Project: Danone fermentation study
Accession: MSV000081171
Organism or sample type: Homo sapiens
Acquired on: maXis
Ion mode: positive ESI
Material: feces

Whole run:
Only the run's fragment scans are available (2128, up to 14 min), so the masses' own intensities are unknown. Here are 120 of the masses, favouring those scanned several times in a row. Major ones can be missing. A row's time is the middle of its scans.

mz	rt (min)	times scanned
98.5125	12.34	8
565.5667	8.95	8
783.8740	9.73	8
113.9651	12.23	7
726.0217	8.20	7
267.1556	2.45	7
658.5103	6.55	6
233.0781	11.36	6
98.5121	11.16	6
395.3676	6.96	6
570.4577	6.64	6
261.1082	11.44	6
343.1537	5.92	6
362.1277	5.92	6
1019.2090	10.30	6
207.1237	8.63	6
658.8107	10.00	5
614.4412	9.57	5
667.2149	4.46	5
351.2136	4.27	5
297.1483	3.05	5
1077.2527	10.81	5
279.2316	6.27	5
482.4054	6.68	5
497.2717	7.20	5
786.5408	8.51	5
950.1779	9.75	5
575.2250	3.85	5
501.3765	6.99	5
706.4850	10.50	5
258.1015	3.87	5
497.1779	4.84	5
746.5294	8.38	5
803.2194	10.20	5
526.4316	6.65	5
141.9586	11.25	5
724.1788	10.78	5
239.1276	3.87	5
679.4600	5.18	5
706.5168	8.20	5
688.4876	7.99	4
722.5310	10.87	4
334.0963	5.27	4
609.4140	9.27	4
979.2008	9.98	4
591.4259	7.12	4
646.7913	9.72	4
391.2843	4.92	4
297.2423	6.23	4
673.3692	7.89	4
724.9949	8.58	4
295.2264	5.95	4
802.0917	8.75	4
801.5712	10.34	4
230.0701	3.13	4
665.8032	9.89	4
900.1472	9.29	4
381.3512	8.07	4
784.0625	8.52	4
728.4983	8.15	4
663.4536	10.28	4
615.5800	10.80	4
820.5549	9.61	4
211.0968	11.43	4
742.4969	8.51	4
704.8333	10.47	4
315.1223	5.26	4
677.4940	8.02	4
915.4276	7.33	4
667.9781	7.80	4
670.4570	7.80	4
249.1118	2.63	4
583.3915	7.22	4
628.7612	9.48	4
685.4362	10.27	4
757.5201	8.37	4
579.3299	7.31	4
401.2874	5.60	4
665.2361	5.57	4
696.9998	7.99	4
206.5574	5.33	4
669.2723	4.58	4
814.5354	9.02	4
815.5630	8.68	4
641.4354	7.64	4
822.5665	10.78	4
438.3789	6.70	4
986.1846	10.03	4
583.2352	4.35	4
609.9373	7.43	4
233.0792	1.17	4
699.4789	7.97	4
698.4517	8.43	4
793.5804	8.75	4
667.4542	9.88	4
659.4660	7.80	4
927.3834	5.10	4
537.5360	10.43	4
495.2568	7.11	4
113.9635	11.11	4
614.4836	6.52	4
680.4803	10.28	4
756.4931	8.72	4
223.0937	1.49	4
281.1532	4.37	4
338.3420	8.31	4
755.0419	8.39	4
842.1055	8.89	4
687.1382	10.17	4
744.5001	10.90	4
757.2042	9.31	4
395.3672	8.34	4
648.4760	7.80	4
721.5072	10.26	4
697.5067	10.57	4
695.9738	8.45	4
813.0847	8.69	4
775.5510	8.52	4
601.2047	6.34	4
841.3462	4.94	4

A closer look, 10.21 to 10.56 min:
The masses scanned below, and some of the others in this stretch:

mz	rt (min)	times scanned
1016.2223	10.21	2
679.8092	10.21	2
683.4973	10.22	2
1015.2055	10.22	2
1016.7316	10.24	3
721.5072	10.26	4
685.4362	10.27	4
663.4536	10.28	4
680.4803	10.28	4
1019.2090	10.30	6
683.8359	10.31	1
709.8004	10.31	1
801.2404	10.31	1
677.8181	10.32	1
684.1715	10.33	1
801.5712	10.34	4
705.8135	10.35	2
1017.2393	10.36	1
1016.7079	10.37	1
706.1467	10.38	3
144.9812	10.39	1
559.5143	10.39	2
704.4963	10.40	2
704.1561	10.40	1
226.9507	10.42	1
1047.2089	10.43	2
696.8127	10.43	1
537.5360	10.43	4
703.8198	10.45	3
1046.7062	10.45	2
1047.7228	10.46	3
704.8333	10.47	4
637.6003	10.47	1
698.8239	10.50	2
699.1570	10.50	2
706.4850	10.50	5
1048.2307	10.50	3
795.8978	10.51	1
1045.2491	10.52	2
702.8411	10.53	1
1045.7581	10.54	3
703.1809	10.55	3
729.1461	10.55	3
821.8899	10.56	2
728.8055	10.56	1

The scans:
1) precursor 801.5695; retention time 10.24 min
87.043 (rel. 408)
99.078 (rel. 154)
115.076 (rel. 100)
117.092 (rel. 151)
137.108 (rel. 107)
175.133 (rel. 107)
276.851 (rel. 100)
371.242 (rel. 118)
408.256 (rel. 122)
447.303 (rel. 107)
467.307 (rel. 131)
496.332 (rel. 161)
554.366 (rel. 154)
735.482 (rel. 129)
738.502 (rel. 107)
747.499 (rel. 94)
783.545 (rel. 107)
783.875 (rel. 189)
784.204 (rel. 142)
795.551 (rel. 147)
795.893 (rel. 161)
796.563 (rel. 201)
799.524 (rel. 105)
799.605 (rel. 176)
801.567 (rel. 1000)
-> By mass alone: 137.108 C8H13N2+, 115.076 C6H11O2+, 87.043 C4H7O2+. Formula: undetermined. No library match.

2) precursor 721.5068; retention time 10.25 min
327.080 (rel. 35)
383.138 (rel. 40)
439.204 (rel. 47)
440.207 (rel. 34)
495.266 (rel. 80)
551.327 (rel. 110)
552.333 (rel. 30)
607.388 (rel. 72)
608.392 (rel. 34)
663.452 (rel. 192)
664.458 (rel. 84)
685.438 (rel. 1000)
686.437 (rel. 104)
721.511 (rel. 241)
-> Ion formula probably C44H70N2O4P+. This ion alone may not settle the call. Much of the strong signal is not assigned to this ion.

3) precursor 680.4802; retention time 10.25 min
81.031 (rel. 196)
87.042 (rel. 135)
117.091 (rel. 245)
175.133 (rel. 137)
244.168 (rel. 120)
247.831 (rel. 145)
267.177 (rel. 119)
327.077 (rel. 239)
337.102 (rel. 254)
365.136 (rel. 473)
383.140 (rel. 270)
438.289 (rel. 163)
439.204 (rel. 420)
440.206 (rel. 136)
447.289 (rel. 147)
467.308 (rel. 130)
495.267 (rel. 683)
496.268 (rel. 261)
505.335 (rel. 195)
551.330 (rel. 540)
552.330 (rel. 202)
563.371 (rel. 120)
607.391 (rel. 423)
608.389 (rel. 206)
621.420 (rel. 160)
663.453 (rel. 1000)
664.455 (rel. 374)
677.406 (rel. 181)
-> Likely Tris(2,4-di-tert-butylphenyl)phosphate, CC(C)(C)c1ccc(OP(=O)(Oc2ccc(C(C)(C)C)cc2C(C)(C)C)Oc2ccc(C(C)(C)C)cc2C(C)(C)C)c(C(C)(C)C)c1 (C42H63O4P, [M+NH4]+).

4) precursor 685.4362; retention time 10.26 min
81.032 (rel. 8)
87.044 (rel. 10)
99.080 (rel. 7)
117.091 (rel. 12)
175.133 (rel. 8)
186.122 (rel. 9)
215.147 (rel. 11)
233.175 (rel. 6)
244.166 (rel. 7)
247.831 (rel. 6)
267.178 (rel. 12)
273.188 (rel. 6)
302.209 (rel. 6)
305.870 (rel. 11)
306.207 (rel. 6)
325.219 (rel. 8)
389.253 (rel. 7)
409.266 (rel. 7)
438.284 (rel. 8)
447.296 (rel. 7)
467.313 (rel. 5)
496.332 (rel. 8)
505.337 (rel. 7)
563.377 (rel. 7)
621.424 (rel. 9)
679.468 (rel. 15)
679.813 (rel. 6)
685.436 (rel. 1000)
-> Comes out with scan 3, and the two masses fit one molecule, C42H63O4P, as [M+NH4]+ there and [M+Na]+ here. That would make the ion C42H63NaO4P+.

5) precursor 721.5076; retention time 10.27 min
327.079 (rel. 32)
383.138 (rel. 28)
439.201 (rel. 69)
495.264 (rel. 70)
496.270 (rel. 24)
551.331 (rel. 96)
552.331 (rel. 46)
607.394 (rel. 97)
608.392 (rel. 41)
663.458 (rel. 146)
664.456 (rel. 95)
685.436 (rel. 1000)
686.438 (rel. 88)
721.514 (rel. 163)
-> Ion formula probably C44H70N2O4P+. This ion alone may not settle the call. Much of the strong signal is not assigned to this ion.

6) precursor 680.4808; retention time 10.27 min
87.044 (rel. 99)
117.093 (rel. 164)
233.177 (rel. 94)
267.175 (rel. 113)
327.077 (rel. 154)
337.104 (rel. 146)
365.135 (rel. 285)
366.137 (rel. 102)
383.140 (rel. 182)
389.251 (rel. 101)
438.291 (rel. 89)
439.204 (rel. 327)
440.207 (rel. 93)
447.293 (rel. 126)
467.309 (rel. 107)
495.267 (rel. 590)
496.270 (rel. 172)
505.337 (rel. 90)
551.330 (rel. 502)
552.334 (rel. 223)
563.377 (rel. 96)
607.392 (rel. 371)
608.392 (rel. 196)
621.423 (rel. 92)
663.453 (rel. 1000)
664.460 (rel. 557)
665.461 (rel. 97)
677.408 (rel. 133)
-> Likely Tris(2,4-di-tert-butylphenyl)phosphate, CC(C)(C)c1ccc(OP(=O)(Oc2ccc(C(C)(C)C)cc2C(C)(C)C)Oc2ccc(C(C)(C)C)cc2C(C)(C)C)c(C(C)(C)C)c1 (C42H63O4P, [M+NH4]+).
Annotated peaks:
- 664.460 = C42H65O4P+•
- 663.453 = C42H64O4P+
- 607.392 = C38H56O4P+
- 551.330 = C34H48O4P+
- 495.267 = C30H40O4P+
- 439.204 = C26H32O4P+
- 383.140 = C22H24O4P+
- 327.077 = C18H16O4P+
- 267.175 = C19H23O+
Candidates for C42H63O4P [M+NH4]+, with the chance of each:
- Tris(2,4-di-tert-butylphenyl)phosphate, CC(C)(C)c1ccc(OP(=O)(Oc2ccc(C(C)(C)C)cc2C(C)(C)C)Oc2ccc(C(C)(C)C)cc2C(C)(C)C)c(C(C)(C)C)c1 (78%)
- something else (22%)

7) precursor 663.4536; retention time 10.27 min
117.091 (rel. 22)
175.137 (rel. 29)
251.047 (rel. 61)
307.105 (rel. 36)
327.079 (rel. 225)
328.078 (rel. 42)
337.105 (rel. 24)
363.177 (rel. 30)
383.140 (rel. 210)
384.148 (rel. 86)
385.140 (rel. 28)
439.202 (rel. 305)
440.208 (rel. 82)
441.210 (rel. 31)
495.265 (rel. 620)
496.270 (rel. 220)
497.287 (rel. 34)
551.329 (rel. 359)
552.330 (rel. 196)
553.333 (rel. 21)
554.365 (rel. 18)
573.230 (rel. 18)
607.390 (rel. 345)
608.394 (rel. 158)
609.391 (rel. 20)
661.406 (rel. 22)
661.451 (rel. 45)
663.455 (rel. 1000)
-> Comes out with scan 3, and together they fit one molecule, C42H63O4P, as [M+NH4]+ there and [M+H]+ here. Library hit: Tris(2,4-di-tert-butylphenyl)phosphate; C42H63O4P; [M+H]+; CC(C)(C)c1ccc(OP(=O)(Oc2ccc(C(C)(C)C)cc2C(C)(C)C)Oc2ccc(C(C)(C)C)cc2C(C)(C)C)c(C(C)(C)C)c1.
Annotated peaks:
- 607.390 = C38H56O4P+
- 551.329 = C34H48O4P+
- 495.265 = C30H40O4P+
- 439.202 = C26H32O4P+
- 384.148 = C22H25O4P+•
- 383.140 = C22H24O4P+

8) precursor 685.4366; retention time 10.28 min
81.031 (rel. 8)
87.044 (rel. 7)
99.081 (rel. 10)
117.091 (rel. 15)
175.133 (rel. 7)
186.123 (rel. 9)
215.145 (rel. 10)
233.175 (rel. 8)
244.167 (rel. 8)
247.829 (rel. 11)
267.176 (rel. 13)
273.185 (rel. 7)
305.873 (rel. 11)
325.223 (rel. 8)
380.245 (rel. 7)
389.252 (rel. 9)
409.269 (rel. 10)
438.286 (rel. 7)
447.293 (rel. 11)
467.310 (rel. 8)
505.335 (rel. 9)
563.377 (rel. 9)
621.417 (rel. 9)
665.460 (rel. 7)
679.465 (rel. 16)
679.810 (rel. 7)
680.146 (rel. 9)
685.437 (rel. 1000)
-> Comes out with scan 3, and the two masses fit one molecule, C42H63O4P, as [M+NH4]+ there and [M+Na]+ here. So this ion is probably C42H63NaO4P+.

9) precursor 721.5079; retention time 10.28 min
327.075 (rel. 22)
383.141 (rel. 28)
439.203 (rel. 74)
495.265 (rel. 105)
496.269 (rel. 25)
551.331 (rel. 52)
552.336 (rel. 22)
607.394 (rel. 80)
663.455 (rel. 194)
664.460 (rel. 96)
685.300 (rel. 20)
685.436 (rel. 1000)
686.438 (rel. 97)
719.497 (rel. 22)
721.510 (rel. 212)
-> Ion formula probably C44H70N2O4P+. This ion alone may not settle the call. Much of the strong signal is not assigned to this ion.

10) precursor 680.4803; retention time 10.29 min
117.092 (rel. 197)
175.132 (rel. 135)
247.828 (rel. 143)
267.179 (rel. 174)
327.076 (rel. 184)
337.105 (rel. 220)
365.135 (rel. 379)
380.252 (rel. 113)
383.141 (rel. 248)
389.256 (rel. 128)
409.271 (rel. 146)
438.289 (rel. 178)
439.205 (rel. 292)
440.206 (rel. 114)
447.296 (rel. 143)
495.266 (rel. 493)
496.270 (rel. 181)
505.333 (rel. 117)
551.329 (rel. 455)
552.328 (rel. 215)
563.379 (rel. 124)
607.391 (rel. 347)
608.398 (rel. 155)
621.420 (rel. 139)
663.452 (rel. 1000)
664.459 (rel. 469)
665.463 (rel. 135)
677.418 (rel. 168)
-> Likely Tris(2,4-di-tert-butylphenyl)phosphate, CC(C)(C)c1ccc(OP(=O)(Oc2ccc(C(C)(C)C)cc2C(C)(C)C)Oc2ccc(C(C)(C)C)cc2C(C)(C)C)c(C(C)(C)C)c1 (C42H63O4P, [M+NH4]+).
Annotated peaks:
- 664.459 = C42H65O4P+•
- 663.452 = C42H64O4P+
- 608.398 = C38H57O4P+•
- 607.391 = C38H56O4P+
- 551.329 = C34H48O4P+
- 495.266 = C30H40O4P+
- 439.205 = C26H32O4P+
- 383.141 = C22H24O4P+
- 327.076 = C18H16O4P+
Candidates for C42H63O4P [M+NH4]+, with the chance of each:
- Tris(2,4-di-tert-butylphenyl)phosphate, CC(C)(C)c1ccc(OP(=O)(Oc2ccc(C(C)(C)C)cc2C(C)(C)C)Oc2ccc(C(C)(C)C)cc2C(C)(C)C)c(C(C)(C)C)c1 (76%)
- something else (24%)

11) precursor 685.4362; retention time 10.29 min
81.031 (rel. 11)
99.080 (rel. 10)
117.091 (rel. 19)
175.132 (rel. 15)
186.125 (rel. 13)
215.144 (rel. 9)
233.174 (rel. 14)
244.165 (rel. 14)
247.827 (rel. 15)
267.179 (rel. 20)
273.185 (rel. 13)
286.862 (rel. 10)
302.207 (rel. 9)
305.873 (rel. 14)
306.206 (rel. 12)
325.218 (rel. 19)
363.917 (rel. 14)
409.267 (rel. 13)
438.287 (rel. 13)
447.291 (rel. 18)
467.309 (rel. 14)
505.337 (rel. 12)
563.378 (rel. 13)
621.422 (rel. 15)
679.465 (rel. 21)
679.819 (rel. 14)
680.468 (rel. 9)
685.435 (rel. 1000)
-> Comes out with scan 3, and the two masses fit one molecule, C42H63O4P, as [M+NH4]+ there and [M+Na]+ here. That would make the ion C42H63NaO4P+.

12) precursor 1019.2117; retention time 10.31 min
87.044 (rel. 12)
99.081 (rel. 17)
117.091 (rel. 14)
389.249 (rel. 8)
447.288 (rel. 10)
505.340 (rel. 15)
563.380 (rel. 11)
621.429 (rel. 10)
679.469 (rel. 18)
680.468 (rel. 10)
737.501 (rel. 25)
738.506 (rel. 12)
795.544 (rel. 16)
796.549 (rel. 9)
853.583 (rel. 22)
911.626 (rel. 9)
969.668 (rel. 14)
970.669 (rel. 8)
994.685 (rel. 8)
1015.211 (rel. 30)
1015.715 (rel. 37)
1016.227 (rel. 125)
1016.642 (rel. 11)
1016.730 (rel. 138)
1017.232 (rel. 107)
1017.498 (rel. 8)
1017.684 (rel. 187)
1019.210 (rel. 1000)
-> By mass alone: 117.091 C6H13O2+, 99.081 C6H11O+, 87.044 C4H7O2+. Formula: undetermined. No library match.

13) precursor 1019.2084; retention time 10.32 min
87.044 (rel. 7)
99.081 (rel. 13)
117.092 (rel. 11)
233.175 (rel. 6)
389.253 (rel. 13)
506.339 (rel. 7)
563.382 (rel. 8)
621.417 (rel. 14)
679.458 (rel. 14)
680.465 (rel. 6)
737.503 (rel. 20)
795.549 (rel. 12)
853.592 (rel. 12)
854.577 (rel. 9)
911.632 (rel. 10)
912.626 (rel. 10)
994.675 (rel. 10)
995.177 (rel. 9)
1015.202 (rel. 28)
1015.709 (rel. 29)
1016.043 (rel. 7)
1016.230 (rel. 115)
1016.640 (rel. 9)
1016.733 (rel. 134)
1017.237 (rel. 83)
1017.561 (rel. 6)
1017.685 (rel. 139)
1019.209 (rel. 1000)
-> By mass alone: 99.081 C6H11O+, 87.044 C4H7O2+. Formula: undetermined. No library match.

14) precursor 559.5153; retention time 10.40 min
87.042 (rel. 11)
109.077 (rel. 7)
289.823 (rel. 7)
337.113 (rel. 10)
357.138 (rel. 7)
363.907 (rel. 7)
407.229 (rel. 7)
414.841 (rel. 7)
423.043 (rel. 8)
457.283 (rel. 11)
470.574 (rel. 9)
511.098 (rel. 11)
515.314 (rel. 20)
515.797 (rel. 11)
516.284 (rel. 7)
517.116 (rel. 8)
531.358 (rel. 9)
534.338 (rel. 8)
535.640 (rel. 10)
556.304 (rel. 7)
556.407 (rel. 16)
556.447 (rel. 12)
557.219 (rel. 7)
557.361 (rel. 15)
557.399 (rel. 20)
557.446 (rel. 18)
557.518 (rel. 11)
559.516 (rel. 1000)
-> Ion formula C34H68N2NaO2+; adduct and structure open. This ion alone may not settle the call.

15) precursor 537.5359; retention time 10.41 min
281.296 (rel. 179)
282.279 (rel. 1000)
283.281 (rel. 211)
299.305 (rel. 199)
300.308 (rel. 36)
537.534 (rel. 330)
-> [M+H]+ of C34H68N2O2; a weak lead is N-[2-(hexadecanoylamino)ethyl]hexadecanamide, CCCCCCCCCCCCCCCC(=O)NCCNC(=O)CCCCCCCCCCCCCCC or something close to it. This scan alone may not settle the call.
Annotated peaks:
- 537.534 = C34H69N2O2+ (precursor)
- 299.305 = C18H39N2O+
- 282.279 = C18H36NO+
- 281.296 = C18H37N2+

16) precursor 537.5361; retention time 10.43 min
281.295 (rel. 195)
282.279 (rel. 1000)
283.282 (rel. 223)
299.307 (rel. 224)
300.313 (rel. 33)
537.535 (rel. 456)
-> [M+H]+ of C34H68N2O2; a weak lead is N-[2-(hexadecanoylamino)ethyl]hexadecanamide, CCCCCCCCCCCCCCCC(=O)NCCNC(=O)CCCCCCCCCCCCCCC or something close to it. Likely class: Fatty Acyls.
Annotated peaks:
- 537.535 = C34H69N2O2+ (precursor)
- 299.307 = C18H39N2O+
- 282.279 = C18H36NO+
- 281.295 = C18H37N2+

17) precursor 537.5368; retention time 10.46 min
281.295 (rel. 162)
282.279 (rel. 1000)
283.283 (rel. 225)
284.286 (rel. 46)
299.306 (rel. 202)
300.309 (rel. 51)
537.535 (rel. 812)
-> [M+H]+ of C34H68N2O2; a weak lead is N-[2-(hexadecanoylamino)ethyl]hexadecanamide, CCCCCCCCCCCCCCCC(=O)NCCNC(=O)CCCCCCCCCCCCCCC or something close to it.
Annotated peaks:
- 537.535 = C34H69N2O2+ (precursor)
- 299.306 = C18H39N2O+
- 282.279 = C18H36NO+
- 281.295 = C18H37N2+

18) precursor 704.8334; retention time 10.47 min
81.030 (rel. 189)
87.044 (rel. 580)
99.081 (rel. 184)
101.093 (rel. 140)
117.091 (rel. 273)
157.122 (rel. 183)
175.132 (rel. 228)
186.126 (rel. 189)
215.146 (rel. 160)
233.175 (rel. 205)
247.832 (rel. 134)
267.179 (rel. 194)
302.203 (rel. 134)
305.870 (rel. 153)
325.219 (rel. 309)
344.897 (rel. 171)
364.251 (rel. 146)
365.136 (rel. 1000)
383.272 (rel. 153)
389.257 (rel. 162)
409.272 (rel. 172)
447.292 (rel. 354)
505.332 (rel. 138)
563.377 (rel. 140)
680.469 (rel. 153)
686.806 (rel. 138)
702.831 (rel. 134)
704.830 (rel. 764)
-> By mass alone: 99.081 C6H11O+, 87.044 C4H7O2+. Formula: undetermined. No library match.

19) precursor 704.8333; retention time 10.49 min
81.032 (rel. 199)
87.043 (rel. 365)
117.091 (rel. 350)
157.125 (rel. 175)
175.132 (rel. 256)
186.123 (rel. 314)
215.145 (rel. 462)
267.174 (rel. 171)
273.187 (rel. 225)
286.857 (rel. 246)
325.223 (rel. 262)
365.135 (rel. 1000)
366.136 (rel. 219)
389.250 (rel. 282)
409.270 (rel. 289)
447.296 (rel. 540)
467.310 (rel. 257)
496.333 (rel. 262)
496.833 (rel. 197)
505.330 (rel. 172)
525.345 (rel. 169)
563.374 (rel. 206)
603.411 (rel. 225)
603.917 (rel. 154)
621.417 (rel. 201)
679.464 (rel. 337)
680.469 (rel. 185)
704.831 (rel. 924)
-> By mass alone: 117.091 C6H13O2+, 87.043 C4H7O2+. Formula: undetermined. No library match.

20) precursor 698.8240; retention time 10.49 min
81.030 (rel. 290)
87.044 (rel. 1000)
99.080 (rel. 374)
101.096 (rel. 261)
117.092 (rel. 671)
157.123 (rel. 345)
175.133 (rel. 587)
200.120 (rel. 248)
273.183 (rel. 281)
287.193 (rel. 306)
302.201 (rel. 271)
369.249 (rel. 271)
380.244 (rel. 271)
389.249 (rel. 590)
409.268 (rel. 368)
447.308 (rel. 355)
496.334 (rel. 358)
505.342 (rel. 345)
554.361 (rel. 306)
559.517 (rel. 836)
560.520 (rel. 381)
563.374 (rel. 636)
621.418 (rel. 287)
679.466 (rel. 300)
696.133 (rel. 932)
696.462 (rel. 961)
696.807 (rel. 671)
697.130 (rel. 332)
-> By mass alone: 117.092 C6H13O2+, 87.044 C4H7O2+. Formula: undetermined. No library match.

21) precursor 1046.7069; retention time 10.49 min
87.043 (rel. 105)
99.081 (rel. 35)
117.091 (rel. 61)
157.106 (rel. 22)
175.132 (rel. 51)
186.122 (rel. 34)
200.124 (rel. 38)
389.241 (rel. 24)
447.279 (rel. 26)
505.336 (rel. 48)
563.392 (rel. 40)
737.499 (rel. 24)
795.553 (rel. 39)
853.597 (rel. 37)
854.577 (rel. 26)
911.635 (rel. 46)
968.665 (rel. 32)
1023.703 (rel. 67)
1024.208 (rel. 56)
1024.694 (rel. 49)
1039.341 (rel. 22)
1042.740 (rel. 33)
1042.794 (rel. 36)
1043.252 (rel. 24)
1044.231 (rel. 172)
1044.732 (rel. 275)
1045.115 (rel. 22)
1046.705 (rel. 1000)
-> By mass alone: 117.091 C6H13O2+, 99.081 C6H11O+. Formula: undetermined. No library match.

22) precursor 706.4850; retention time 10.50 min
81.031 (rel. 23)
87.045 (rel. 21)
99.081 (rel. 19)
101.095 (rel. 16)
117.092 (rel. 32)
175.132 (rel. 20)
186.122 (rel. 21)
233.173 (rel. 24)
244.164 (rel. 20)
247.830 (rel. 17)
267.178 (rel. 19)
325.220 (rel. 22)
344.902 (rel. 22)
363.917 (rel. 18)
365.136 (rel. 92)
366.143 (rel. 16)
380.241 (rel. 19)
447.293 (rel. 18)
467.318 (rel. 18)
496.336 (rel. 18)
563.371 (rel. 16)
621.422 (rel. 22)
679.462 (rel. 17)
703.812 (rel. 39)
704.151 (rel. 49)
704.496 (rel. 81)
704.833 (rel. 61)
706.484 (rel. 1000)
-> By mass alone: 117.092 C6H13O2+, 99.081 C6H11O+, 87.045 C4H7O2+. Formula: undetermined. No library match.

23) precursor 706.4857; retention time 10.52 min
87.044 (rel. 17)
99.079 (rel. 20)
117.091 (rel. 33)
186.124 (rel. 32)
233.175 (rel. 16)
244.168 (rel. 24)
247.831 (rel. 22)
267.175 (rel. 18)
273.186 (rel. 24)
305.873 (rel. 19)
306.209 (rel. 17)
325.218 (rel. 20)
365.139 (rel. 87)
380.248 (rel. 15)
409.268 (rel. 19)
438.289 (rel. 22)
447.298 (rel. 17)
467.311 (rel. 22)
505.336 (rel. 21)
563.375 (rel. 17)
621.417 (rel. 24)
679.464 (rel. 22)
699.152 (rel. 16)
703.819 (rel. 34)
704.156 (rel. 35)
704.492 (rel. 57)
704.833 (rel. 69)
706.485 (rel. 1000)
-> By mass alone: 117.091 C6H13O2+, 87.044 C4H7O2+. Formula: undetermined. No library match.

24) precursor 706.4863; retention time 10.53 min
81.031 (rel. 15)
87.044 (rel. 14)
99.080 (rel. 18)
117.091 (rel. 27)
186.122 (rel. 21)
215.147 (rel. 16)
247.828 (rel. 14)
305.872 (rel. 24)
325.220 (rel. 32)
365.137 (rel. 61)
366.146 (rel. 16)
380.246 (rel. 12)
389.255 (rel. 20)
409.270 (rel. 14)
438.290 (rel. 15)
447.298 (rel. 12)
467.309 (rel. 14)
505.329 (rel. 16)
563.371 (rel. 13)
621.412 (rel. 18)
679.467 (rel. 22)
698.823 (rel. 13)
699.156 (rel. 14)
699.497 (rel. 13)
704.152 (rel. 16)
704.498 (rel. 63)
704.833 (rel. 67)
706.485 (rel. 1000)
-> By mass alone: 117.091 C6H13O2+, 87.044 C4H7O2+. Formula: undetermined. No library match.

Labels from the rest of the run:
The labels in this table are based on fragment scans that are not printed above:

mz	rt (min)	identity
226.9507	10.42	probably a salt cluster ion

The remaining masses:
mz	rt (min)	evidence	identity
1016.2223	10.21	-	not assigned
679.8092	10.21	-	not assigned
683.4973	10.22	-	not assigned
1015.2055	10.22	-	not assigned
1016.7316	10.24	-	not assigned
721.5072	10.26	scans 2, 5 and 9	tentatively C44H70N2O4P+ (the spectrum may be mixed)
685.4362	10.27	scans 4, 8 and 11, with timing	probably [M+Na]+ of the molecule that gives 663.4536 (putatively Tris(2,4-di-tert-butylphenyl)phosphate), usually a lab contaminant
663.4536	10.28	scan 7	putatively Tris(2,4-di-tert-butylphenyl)phosphate, C42H63O4P [M+H]+, usually a lab contaminant
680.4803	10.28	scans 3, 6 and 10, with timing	probably [M+NH4]+ of the molecule that gives 663.4536 (putatively Tris(2,4-di-tert-butylphenyl)phosphate), usually a lab contaminant
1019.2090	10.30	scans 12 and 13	not assigned
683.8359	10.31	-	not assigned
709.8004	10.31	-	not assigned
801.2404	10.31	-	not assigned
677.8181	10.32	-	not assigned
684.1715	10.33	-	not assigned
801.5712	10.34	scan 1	not assigned
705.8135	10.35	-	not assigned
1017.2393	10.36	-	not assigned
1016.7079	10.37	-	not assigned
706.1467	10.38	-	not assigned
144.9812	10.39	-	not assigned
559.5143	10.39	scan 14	probably C34H68N2NaO2+
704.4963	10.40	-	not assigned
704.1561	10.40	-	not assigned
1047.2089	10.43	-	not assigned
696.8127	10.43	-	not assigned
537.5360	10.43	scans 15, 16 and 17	tentatively N-[2-(hexadecanoylamino)ethyl]hexadecanamide or an isomer, C34H68N2O2 [M+H]+, usually a lab contaminant
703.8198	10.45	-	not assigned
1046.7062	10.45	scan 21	not assigned
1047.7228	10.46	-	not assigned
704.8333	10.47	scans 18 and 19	not assigned
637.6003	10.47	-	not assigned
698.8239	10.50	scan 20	not assigned
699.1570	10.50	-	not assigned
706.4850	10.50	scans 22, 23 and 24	not assigned
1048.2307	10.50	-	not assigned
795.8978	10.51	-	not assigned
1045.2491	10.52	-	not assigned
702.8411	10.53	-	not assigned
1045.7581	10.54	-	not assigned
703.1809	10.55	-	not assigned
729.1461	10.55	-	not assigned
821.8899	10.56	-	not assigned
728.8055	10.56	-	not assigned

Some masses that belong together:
- At 10.28 min, 3 masses probably come from one molecule, putatively Tris(2,4-di-tert-butylphenyl)phosphate (C42H63O4P), usually a lab contaminant: 663.4536 [M+H]+, 685.4362 [M+Na]+ and 680.4803 [M+NH4]+.